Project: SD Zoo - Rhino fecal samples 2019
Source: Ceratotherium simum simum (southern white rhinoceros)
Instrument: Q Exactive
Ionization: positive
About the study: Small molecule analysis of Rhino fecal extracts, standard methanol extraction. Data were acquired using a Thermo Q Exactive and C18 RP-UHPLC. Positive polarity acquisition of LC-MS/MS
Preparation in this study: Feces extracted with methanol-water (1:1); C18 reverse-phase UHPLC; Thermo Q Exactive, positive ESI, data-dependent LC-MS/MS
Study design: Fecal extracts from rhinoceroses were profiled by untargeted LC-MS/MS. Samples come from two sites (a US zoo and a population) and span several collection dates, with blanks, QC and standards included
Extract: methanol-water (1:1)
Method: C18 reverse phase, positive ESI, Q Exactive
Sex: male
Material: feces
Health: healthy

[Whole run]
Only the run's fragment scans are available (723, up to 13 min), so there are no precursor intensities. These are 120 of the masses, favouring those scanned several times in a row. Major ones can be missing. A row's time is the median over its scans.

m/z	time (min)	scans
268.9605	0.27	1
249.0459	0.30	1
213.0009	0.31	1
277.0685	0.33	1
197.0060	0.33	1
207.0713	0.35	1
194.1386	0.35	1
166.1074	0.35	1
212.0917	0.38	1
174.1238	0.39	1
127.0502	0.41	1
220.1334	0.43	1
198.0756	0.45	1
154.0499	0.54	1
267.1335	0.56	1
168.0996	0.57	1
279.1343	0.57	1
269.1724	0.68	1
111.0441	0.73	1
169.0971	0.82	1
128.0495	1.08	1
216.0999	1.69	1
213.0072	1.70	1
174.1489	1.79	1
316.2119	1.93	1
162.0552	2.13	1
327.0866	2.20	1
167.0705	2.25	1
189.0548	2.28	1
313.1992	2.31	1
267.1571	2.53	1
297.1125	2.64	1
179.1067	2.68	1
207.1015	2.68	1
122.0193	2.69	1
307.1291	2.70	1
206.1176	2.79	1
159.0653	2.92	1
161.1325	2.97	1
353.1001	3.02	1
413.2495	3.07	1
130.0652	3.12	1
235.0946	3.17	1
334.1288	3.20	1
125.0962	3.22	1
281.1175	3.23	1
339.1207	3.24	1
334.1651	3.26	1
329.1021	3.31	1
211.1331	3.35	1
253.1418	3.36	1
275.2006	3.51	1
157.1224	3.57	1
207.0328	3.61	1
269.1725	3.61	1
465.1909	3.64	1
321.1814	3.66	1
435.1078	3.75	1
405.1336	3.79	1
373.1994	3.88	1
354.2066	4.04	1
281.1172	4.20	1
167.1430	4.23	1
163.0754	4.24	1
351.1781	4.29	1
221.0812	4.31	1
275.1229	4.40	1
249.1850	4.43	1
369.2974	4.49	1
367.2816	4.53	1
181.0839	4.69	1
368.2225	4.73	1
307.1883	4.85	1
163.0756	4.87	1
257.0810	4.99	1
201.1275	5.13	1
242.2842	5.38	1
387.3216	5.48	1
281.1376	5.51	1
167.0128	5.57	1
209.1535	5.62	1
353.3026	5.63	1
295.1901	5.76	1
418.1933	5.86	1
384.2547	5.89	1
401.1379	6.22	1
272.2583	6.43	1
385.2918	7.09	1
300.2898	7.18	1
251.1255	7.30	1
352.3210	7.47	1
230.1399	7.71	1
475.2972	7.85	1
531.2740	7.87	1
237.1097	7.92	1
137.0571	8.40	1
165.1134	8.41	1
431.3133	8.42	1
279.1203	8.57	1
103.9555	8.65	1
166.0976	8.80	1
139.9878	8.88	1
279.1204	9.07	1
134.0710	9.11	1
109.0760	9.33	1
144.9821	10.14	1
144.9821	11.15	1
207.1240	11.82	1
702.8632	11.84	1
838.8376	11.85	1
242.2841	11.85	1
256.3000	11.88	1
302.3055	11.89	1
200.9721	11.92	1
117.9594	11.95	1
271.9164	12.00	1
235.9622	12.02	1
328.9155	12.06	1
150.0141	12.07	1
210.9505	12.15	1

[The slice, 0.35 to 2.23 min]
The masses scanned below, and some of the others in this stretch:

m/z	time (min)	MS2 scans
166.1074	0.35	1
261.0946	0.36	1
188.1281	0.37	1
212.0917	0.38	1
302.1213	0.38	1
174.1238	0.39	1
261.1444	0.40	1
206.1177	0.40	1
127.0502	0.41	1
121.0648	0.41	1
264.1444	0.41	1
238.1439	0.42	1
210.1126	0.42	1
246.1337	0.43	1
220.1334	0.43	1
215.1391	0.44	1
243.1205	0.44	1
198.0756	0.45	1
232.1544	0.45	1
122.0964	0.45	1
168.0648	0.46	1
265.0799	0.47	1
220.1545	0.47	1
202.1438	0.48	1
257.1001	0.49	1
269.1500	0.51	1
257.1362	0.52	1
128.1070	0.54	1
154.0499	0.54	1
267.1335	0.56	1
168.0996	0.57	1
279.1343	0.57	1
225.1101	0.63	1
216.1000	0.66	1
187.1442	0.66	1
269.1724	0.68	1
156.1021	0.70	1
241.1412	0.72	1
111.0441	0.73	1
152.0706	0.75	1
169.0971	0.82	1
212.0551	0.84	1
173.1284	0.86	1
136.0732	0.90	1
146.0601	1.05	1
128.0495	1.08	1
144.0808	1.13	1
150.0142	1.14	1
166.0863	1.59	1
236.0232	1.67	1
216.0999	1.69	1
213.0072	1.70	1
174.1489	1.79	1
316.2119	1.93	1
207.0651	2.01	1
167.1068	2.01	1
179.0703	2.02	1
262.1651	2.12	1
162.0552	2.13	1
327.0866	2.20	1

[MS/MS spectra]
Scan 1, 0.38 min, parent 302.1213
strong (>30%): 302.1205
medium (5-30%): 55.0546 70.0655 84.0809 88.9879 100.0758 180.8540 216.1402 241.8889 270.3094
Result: Ion formula probably C11H21NNaO7+. This ion alone may not settle the call.
Fragment ions: m/z 55.0546 C4H7+; m/z 70.0655 C4H8N+; m/z 84.0809 C5H10N+; m/z 88.9879 C2HO4+; m/z 100.0758 C5H10NO+; m/z 302.1205 precursor

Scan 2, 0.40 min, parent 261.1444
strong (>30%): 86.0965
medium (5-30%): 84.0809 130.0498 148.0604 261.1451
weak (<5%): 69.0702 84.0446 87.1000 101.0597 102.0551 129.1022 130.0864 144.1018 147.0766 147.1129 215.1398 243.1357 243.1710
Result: Leu-Glu, C11H20N2O5, [M+H]+, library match (level 2). SMILES CC(C)CC(N)C(=O)NC(CCC(=O)O)C(=O)O Regioisomers cannot be ruled out by MS2. Belongs to Organic acids and derivatives > Carboxylic acids and derivatives.
Fragment ions: m/z 69.0702 C5H9+; m/z 84.0446 C4H6NO+; m/z 84.0809 C5H10N+; m/z 86.0965 C5H12N+; m/z 102.0551 C4H8NO2+; m/z 129.1022 C6H13N2O+; m/z 130.0498 C5H8NO3+; m/z 130.0864 C6H12NO2+; m/z 147.0766 C5H11N2O3+; m/z 147.1129 C6H15N2O2+; m/z 148.0604 C5H10NO4+; m/z 215.1398 C10H19N2O3+ (CH2O2 lost); m/z 261.1451 precursor

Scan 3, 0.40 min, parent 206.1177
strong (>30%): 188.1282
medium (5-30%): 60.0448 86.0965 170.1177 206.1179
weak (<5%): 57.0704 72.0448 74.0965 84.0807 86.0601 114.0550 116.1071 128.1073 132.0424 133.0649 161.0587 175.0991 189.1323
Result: Ion formula probably C12H16NO2+. A better scan would help confirm this. Much of the strong signal is not assigned to this ion.

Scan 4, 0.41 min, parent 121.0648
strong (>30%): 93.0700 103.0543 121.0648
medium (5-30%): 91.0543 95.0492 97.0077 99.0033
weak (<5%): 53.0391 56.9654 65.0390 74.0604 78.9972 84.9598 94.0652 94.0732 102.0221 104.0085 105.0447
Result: Composition C8H9O+; not identified further.
Fragment ions: m/z 53.0391 C4H5+ (C4H4O lost); m/z 65.0390 C5H5+ (C3H4O lost); m/z 91.0543 C7H7+ (CH2O lost); m/z 93.0700 C7H9+ (CO lost); m/z 95.0492 C6H7O+ (C2H2 lost); m/z 103.0543 C8H7+ (H2O lost); m/z 121.0648 precursor

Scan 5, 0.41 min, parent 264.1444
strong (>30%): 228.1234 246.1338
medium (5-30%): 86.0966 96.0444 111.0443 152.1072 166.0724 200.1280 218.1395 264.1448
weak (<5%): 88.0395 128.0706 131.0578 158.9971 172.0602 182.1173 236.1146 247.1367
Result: Likely formula C11H21NO6 ([M+H]+, ion C11H22NO6+). Likely class: Carboxylic acids and derivatives.
Possible structures for C11H21NO6 [M+H]+ (probability): CC(C)CC(NCC(=O)C(O)C(O)CO)C(=O)O 0.19; CC(C)CC(NCC1(O)OCC(O)C1O)C(=O)O (in silico) 0.06; none of these 0.75
Fragment ions: m/z 86.0966 C5H12N+; m/z 96.0444 C5H6NO+; m/z 111.0443 C6H7O2+; m/z 128.0706 C6H10NO2+; m/z 152.1072 C9H14NO+; m/z 200.1280 C10H18NO3+ (CH2O2 + H2O lost); m/z 218.1395 C10H20NO4+ (CH2O2 lost); m/z 228.1234 C11H18NO4+ (2 H2O lost); m/z 246.1338 C11H20NO5+ (H2O lost); m/z 264.1448 precursor

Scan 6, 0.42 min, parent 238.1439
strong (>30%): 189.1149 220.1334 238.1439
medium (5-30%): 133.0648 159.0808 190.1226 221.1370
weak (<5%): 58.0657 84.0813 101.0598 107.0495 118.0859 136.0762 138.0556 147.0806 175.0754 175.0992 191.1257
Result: Likely formula C13H19NO3 ([M+H]+, ion C13H20NO3+).
Fragment ions: m/z 118.0859 C5H12NO2+; m/z 133.0648 C9H9O+; m/z 159.0808 C11H11O+; m/z 189.1149 C12H15NO+•; m/z 190.1226 C12H16NO+ (CH4O2 lost); m/z 220.1334 C13H18NO2+ (H2O lost); m/z 238.1439 precursor

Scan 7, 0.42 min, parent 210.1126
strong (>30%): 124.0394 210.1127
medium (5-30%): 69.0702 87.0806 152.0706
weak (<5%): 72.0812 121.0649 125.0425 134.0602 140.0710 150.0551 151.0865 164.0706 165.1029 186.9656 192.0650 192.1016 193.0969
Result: Likely formula C11H15NO3 ([M+H]+, ion C11H16NO3+).
Fragment ions: m/z 69.0702 C5H9+; m/z 87.0806 C5H11O+; m/z 124.0394 C6H6NO2+ (C5H10O lost); m/z 134.0602 C8H8NO+ (C3H8O2 lost); m/z 140.0710 C7H10NO2+ (C4H6O lost); m/z 150.0551 C8H8NO2+ (C3H8O lost); m/z 152.0706 C8H10NO2+ (C3H6O lost); m/z 192.1016 C11H14NO2+ (H2O lost); m/z 210.1127 precursor

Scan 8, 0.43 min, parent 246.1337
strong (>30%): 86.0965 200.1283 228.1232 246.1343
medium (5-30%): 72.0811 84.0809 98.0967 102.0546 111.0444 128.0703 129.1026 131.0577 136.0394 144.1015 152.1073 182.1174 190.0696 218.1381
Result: Appears at about the same time as scan 5, and the two masses fit one molecule, C11H21NO6, as [M+H]+ there and [M+H-H2O]+ here. So this ion is probably C11H20NO5+.
Fragment ions: m/z 72.0811 C4H10N+; m/z 84.0809 C5H10N+; m/z 86.0965 C5H12N+; m/z 98.0967 C6H12N+; m/z 102.0546 C4H8NO2+; m/z 111.0444 C6H7O2+; m/z 128.0703 C6H10NO2+; m/z 144.1015 C7H14NO2+; m/z 152.1073 C9H14NO+ (C2H6O4 lost); m/z 182.1174 C10H16NO2+ (CH2O2 + H2O lost); m/z 200.1283 C10H18NO3+ (CH2O2 lost); m/z 218.1381 C10H20NO4+ (CO lost); m/z 228.1232 C11H18NO4+ (H2O lost); m/z 246.1343 precursor

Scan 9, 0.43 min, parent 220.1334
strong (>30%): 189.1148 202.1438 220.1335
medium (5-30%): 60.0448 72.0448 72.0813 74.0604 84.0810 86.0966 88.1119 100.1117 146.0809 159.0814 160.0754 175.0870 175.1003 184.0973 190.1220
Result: Comes out with scan 6, and together they fit one molecule, C13H19NO3, as [M+H]+ there and [M+H-H2O]+ here. The ion is then C13H18NO2+.
Fragment ions: m/z 60.0448 C2H6NO+; m/z 72.0448 C3H6NO+; m/z 72.0813 C4H10N+; m/z 74.0604 C3H8NO+; m/z 84.0810 C5H10N+; m/z 86.0966 C5H12N+; m/z 88.1119 C5H14N+; m/z 100.1117 C6H14N+; m/z 159.0814 C11H11O+ (C2H7NO lost); m/z 160.0754 C10H10NO+ (C3H8O lost); m/z 189.1148 C12H15NO+•; m/z 190.1220 C12H16NO+ (CH2O lost); m/z 220.1335 precursor

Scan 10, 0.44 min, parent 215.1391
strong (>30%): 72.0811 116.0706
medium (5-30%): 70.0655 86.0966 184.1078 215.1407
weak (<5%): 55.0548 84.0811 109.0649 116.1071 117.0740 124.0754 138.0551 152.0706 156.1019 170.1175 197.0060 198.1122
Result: Level 2: Valylproline | C10H18N2O3 | [M+H]+ | CC(C)C(N)C(=O)N1CCCC1C(=O)O.
Fragment ions: m/z 55.0548 C4H7+; m/z 70.0655 C4H8N+ pyrrolinium (proline/pyrrolidine immonium); m/z 72.0811 C4H10N+ valine immonium; m/z 84.0811 C5H10N+; m/z 86.0966 C5H12N+; m/z 116.0706 C5H10NO2+ (C5H9NO lost); m/z 152.0706 C8H10NO2+; m/z 215.1407 precursor

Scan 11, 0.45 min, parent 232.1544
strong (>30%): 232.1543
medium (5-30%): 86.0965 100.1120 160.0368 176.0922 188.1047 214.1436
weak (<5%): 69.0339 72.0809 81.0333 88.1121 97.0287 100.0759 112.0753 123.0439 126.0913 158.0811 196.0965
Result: Composition C11H22NO4+; not identified further.
Fragment ions: m/z 69.0339 C4H5O+; m/z 72.0809 C4H10N+; m/z 81.0333 C5H5O+; m/z 86.0965 C5H12N+; m/z 88.1121 C5H14N+; m/z 97.0287 C5H5O2+; m/z 100.0759 C5H10NO+; m/z 100.1120 C6H14N+; m/z 112.0753 C6H10NO+; m/z 123.0439 C7H7O2+; m/z 126.0913 C7H12NO+; m/z 158.0811 C7H12NO3+ (C4H10O lost); m/z 176.0922 C7H14NO4+ (C4H8 lost); m/z 214.1436 C11H20NO3+ (H2O lost); m/z 232.1543 precursor

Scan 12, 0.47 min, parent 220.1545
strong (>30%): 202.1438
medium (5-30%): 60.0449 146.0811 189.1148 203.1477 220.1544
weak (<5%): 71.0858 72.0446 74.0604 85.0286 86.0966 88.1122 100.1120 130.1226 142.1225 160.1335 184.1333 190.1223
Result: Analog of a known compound (CCCC(C)NC(C=O)C(O)C(O)C(O)CO); mass difference -30.0106, -CH2O. So [M+H]+ of C10H21NO4. The formula is firmer than the structure.
Fragment ions: m/z 60.0449 C2H6NO+; m/z 71.0858 C5H11+; m/z 72.0446 C3H6NO+; m/z 85.0286 C4H5O2+; m/z 100.1120 C6H14N+; m/z 130.1226 C7H16NO+ (C3H6O3 lost); m/z 142.1225 C8H16NO+ (C2H6O3 lost); m/z 184.1333 C10H18NO2+ (2 H2O lost); m/z 202.1438 C10H20NO3+ (H2O lost); m/z 220.1544 precursor

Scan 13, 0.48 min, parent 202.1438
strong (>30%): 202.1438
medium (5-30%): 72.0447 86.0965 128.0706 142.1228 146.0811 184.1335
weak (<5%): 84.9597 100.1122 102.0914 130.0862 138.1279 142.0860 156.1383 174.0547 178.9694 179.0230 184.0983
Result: Comes out with scan 12, and the two masses fit one molecule, C10H21NO4, as [M+H]+ there and [M+H-H2O]+ here. The ion is then C10H20NO3+.
Fragment ions: m/z 72.0447 C3H6NO+; m/z 86.0965 C5H12N+; m/z 100.1122 C6H14N+; m/z 102.0914 C5H12NO+; m/z 128.0706 C6H10NO2+ (C4H10O lost); m/z 130.0862 C6H12NO2+ (C4H8O lost); m/z 138.1279 C9H16N+ (CH2O2 + H2O lost); m/z 142.0860 C7H12NO2+ (C3H8O lost); m/z 142.1228 C8H16NO+ (C2H4O2 lost); m/z 146.0811 C6H12NO3+ (C4H8 lost); m/z 156.1383 C9H18NO+ (CH2O2 lost); m/z 184.1335 C10H18NO2+ (H2O lost); m/z 202.1438 precursor

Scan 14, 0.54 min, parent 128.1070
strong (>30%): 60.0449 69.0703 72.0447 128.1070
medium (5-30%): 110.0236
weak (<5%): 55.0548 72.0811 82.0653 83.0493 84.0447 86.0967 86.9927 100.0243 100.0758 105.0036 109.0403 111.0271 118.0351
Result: Composition C7H14NO+; not identified further.
Fragment ions: m/z 55.0548 C4H7+ (C3H7NO lost); m/z 60.0449 C2H6NO+ (C5H8 lost); m/z 69.0703 C5H9+ (C2H5NO lost); m/z 72.0447 C3H6NO+ (C4H8 lost); m/z 72.0811 C4H10N+ (C3H4O lost); m/z 82.0653 C5H8N+ (C2H6O lost); m/z 84.0447 C4H6NO+ (C3H8 lost); m/z 86.0967 C5H12N+ (C2H2O lost); m/z 100.0758 C5H10NO+ (C2H4 lost); m/z 128.1070 precursor

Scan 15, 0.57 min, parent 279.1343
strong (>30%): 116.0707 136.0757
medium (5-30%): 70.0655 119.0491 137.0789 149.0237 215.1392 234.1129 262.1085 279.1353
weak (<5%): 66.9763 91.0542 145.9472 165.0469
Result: [M+H]+, C14H18N2O4, NC(Cc1ccc(O)cc1)C(=O)N1CCCC1C(=O)O, tyrosyl-proline [level 2]. Class: Organic acids and derivatives > Carboxylic acids and derivatives.
Fragment ions: m/z 70.0655 C4H8N+ pyrrolinium (proline/pyrrolidine immonium); m/z 91.0542 C7H7+ benzyl/tropylium; m/z 116.0707 C5H10NO2+; m/z 119.0491 C8H7O+; m/z 136.0757 C8H10NO+ tyrosine immonium; m/z 149.0237 C8H5O3+; m/z 234.1129 C13H16NO3+ (CH3NO lost); m/z 262.1085 C14H16NO4+ (NH3 lost); m/z 279.1353 precursor

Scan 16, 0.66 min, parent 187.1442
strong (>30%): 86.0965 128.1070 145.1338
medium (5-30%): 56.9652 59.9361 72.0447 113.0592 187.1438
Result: C9H18N2O2, seen as [M+H]+; assigned to N-(5-acetamidopentyl)acetamide, CC(=O)NCCCCCNC(C)=O. Likely class: Carboxylic acids and derivatives.
Possible structures for C9H18N2O2 [M+H]+ (probability): N-(5-acetamidopentyl)acetamide, CC(=O)NCCCCCNC(C)=O 1.00; none of these 0.00
Fragment ions: m/z 72.0447 C3H6NO+; m/z 86.0965 C5H12N+; m/z 113.0592 C6H9O2+ (C3H10N2 lost); m/z 128.1070 C7H14NO+ (C2H5NO lost); m/z 145.1338 C7H17N2O+ (C2H2O lost); m/z 187.1438 precursor

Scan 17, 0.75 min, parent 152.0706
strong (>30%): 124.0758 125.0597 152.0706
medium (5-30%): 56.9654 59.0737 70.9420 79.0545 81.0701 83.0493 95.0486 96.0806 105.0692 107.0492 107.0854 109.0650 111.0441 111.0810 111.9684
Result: Composition C8H10NO2+; not identified further.
Fragment ions: m/z 79.0545 C6H7+ (C2H3NO2 lost); m/z 81.0701 C6H9+ (C2HNO2 lost); m/z 83.0493 C5H7O+ (C3H3NO lost); m/z 95.0486 C6H7O+ (C2H3NO lost); m/z 96.0806 C6H10N+ (C2O2 lost); m/z 107.0492 C7H7O+ (CH3NO lost); m/z 109.0650 C7H9O+ (HNCO lost); m/z 111.0441 C6H7O2+ (C2H3N lost); m/z 124.0758 C7H10NO+ (CO lost); m/z 125.0597 C7H9O2+ (HCN lost); m/z 152.0706 precursor

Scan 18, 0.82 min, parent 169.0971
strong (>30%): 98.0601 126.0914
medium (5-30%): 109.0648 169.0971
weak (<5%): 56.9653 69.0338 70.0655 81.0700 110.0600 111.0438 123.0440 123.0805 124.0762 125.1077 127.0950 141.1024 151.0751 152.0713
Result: Composition C8H13N2O2+; not identified further. Likely class: Organonitrogen compounds.
Fragment ions: m/z 98.0601 C5H8NO+ (C3H5NO lost); m/z 109.0648 C7H9O+ (CH4N2O lost); m/z 123.0440 C7H7O2+ (CH6N2 lost); m/z 126.0914 C7H12NO+ (HNCO lost); m/z 141.1024 C7H13N2O+ (CO lost); m/z 169.0971 precursor

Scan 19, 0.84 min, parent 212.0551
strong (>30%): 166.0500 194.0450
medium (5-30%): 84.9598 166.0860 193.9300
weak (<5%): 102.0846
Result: Likely formula C9H9NO5 ([M+H]+, ion C9H10NO5+).
Possible structures for C9H9NO5 [M+H]+ (probability): DIMBOA, COc1ccc2c(c1)OC(O)C(=O)N2O 0.35; 4-(3,5-dihydroxy-2-pyridinyl)-4-oxobutanoic acid, O=C(O)CCC(=O)c1ncc(O)cc1O 0.04; O=C(O)CNc1cc(C(=O)O)ccc1O (in silico) 0.03; none of these 0.58
Fragment ions: m/z 166.0500 C8H8NO3+ (CH2O2 lost); m/z 194.0450 C9H8NO4+ (H2O lost)

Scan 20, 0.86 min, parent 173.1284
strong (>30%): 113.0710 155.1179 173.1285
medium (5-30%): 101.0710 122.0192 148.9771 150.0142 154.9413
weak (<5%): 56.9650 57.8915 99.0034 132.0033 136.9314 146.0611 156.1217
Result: Likely formula C8H16N2O2 ([M+H]+, ion C8H17N2O2+).
Possible structures for C8H16N2O2 [M+H]+ (probability): 1-(3-hydroxybutyl)-1,3-diazinan-2-one, CC(O)CCN1CCCNC1=O 0.21; none of these 0.79
Fragment ions: m/z 101.0710 C4H9N2O+ (C4H8O lost); m/z 113.0710 C5H9N2O+ (C3H8O lost); m/z 155.1179 C8H15N2O+ (H2O lost); m/z 173.1285 precursor

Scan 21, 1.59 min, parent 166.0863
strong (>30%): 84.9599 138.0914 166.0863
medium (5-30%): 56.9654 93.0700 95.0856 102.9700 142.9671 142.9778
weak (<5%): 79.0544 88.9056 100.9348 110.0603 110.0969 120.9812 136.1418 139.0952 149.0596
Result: Composition C9H12NO2+; not identified further.
Fragment ions: m/z 93.0700 C7H9+ (C2H3NO2 lost); m/z 95.0856 C7H11+ (C2HNO2 lost); m/z 110.0603 C6H8NO+ (C3H4O lost); m/z 110.0969 C7H12N+ (C2O2 lost); m/z 138.0914 C8H12NO+ (CO lost); m/z 149.0596 C9H9O2+ (NH3 lost); m/z 166.0863 precursor

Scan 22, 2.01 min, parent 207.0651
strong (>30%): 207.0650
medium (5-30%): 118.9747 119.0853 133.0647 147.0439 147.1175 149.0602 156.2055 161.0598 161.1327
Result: Composition C11H11O4+; not identified further.
Fragment ions: m/z 119.0853 C9H11+ (C2O4 lost); m/z 133.0647 C9H9O+ (C2H2O3 lost); m/z 147.0439 C9H7O2+ (C2H4O2 lost); m/z 149.0602 C9H9O2+ (C2H2O2 lost); m/z 161.0598 C10H9O2+ (CH2O2 lost); m/z 207.0650 precursor

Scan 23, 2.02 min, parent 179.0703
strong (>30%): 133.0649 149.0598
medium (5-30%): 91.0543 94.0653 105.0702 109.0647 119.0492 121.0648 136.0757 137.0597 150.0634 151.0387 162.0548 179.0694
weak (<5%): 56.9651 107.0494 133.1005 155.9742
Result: Likely formula C10H10O3 ([M+H]+, ion C10H11O3+).
Possible structures for C10H10O3 [M+H]+ (probability): 2-Oxo-4-phenylbutyric acid, O=C(O)C(=O)CCc1ccccc1 0.26; none of these 0.74
Fragment ions: m/z 91.0543 C7H7+ (C3H4O3 lost); m/z 105.0702 C8H9+ (C2H2O3 lost); m/z 109.0647 C7H9O+ (C3H2O2 lost); m/z 119.0492 C8H7O+ (C2H4O2 lost); m/z 121.0648 C8H9O+ (C2H2O2 lost); m/z 133.0649 C9H9O+ (CH2O2 lost); m/z 137.0597 C8H9O2+ (C2H2O lost); m/z 149.0598 C9H9O2+ (CH2O lost); m/z 151.0387 C8H7O3+ (C2H4 lost); m/z 179.0694 precursor

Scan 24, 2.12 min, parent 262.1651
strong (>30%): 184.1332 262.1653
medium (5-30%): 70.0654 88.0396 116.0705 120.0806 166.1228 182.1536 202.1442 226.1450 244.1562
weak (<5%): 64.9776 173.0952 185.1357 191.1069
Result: Likely formula C12H23NO5 ([M+H]+, ion C12H24NO5+).
Fragment ions: m/z 70.0654 C4H8N+; m/z 88.0396 C3H6NO2+; m/z 116.0705 C5H10NO2+; m/z 120.0806 C8H10N+; m/z 166.1228 C10H16NO+; m/z 182.1536 C11H20NO+ (CH4O4 lost); m/z 184.1332 C10H18NO2+ (C2H6O3 lost); m/z 191.1069 C12H15O2+; m/z 202.1442 C10H20NO3+ (C2H4O2 lost); m/z 262.1653 precursor

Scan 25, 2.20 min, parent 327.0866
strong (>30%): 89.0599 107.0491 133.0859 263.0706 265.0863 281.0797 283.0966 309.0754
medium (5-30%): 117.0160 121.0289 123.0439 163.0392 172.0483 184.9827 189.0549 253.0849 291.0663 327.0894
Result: Likely formula C18H14O6 ([M+H]+, ion C18H15O6+).
Possible structures for C18H14O6 [M+H]+ (probability): O=C1OC(c2ccc(O)cc2)C(C(=O)O)C1=Cc1ccc(O)cc1 0.06; O=C1OC(c2ccc(O)cc2)C2C(=O)OC(c3ccc(O)cc3)C12 0.06; none of these 0.88
Fragment ions: m/z 107.0491 C7H7O+; m/z 121.0289 C7H5O2+; m/z 123.0439 C7H7O2+; m/z 163.0392 C9H7O3+; m/z 189.0549 C11H9O3+; m/z 263.0706 C17H11O3+ (CH2O2 + H2O lost); m/z 265.0863 C17H13O3+ (CH2O3 lost); m/z 283.0966 C17H15O4+ (CO2 lost); m/z 291.0663 C18H11O4+ (2 H2O lost); m/z 309.0754 C18H13O5+ (H2O lost); m/z 327.0894 precursor

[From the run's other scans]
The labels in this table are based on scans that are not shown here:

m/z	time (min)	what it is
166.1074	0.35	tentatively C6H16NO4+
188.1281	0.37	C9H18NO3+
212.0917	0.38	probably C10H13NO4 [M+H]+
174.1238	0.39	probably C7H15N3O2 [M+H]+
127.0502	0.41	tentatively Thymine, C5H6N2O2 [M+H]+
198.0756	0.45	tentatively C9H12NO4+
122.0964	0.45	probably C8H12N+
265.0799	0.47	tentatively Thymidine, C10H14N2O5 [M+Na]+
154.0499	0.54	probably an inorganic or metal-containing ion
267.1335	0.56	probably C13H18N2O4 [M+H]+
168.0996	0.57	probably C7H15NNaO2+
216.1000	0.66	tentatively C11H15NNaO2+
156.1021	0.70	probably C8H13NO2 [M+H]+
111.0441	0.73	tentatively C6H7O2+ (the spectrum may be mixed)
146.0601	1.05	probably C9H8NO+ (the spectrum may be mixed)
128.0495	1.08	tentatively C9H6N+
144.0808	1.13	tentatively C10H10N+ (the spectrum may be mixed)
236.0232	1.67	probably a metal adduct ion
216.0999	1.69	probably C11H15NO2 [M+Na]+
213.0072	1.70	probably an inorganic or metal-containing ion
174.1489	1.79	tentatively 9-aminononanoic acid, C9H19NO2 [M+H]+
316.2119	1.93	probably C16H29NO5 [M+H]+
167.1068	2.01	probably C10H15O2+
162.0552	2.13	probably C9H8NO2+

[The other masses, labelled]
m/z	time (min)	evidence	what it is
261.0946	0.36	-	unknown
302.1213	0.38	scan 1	tentatively C11H21NNaO7+
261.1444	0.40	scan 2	putatively Leu-Glu or an isomer, C11H20N2O5 [M+H]+
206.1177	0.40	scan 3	tentatively C12H16NO2+ (the spectrum may be mixed)
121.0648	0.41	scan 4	C8H9O+
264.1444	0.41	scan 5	probably C11H21NO6 [M+H]+
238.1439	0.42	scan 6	probably C13H19NO3 [M+H]+
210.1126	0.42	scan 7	probably C11H15NO3 [M+H]+
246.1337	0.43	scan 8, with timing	probably [M+H-H2O]+ of the molecule that gives 264.1444 (C11H21NO6)
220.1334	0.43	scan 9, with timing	probably [M+H-H2O]+ of the molecule that gives 238.1439 (C13H19NO3)
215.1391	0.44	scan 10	putatively Valylproline, C10H18N2O3 [M+H]+
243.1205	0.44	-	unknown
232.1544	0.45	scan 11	C11H22NO4+
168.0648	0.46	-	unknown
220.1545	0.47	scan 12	probably C10H21NO4 [M+H]+
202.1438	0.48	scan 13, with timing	probably [M+H-H2O]+ of the molecule that gives 220.1545 (C10H21NO4)
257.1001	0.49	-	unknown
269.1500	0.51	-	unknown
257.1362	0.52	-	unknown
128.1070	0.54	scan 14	C7H14NO+
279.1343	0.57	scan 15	putatively tyrosyl-proline, C14H18N2O4 [M+H]+
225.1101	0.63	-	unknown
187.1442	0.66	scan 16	N-(5-acetamidopentyl)acetamide, C9H18N2O2 [M+H]+
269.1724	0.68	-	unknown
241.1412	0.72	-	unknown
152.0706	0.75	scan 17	C8H10NO2+
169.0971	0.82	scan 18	C8H13N2O2+
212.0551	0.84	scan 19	probably C9H9NO5 [M+H]+
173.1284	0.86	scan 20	probably C8H16N2O2 [M+H]+
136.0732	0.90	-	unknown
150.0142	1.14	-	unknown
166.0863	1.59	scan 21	C9H12NO2+
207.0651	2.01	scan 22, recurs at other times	C11H11O4+ (perhaps background, or a peak's tail)
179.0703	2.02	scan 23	probably C10H10O3 [M+H]+
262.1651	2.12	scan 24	probably C12H23NO5 [M+H]+
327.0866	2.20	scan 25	probably C18H14O6 [M+H]+

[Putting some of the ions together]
- At 0.41 min, 2 masses probably come from one molecule, C11H21NO6: 264.1444 [M+H]+ and 246.1337 [M+H-H2O]+.
- At 0.42 min, 2 masses probably come from one molecule, C13H19NO3: 238.1439 [M+H]+ and 220.1334 [M+H-H2O]+.
- At 0.47 min, 2 masses probably come from one molecule, C10H21NO4: 220.1545 [M+H]+ and 202.1438 [M+H-H2O]+.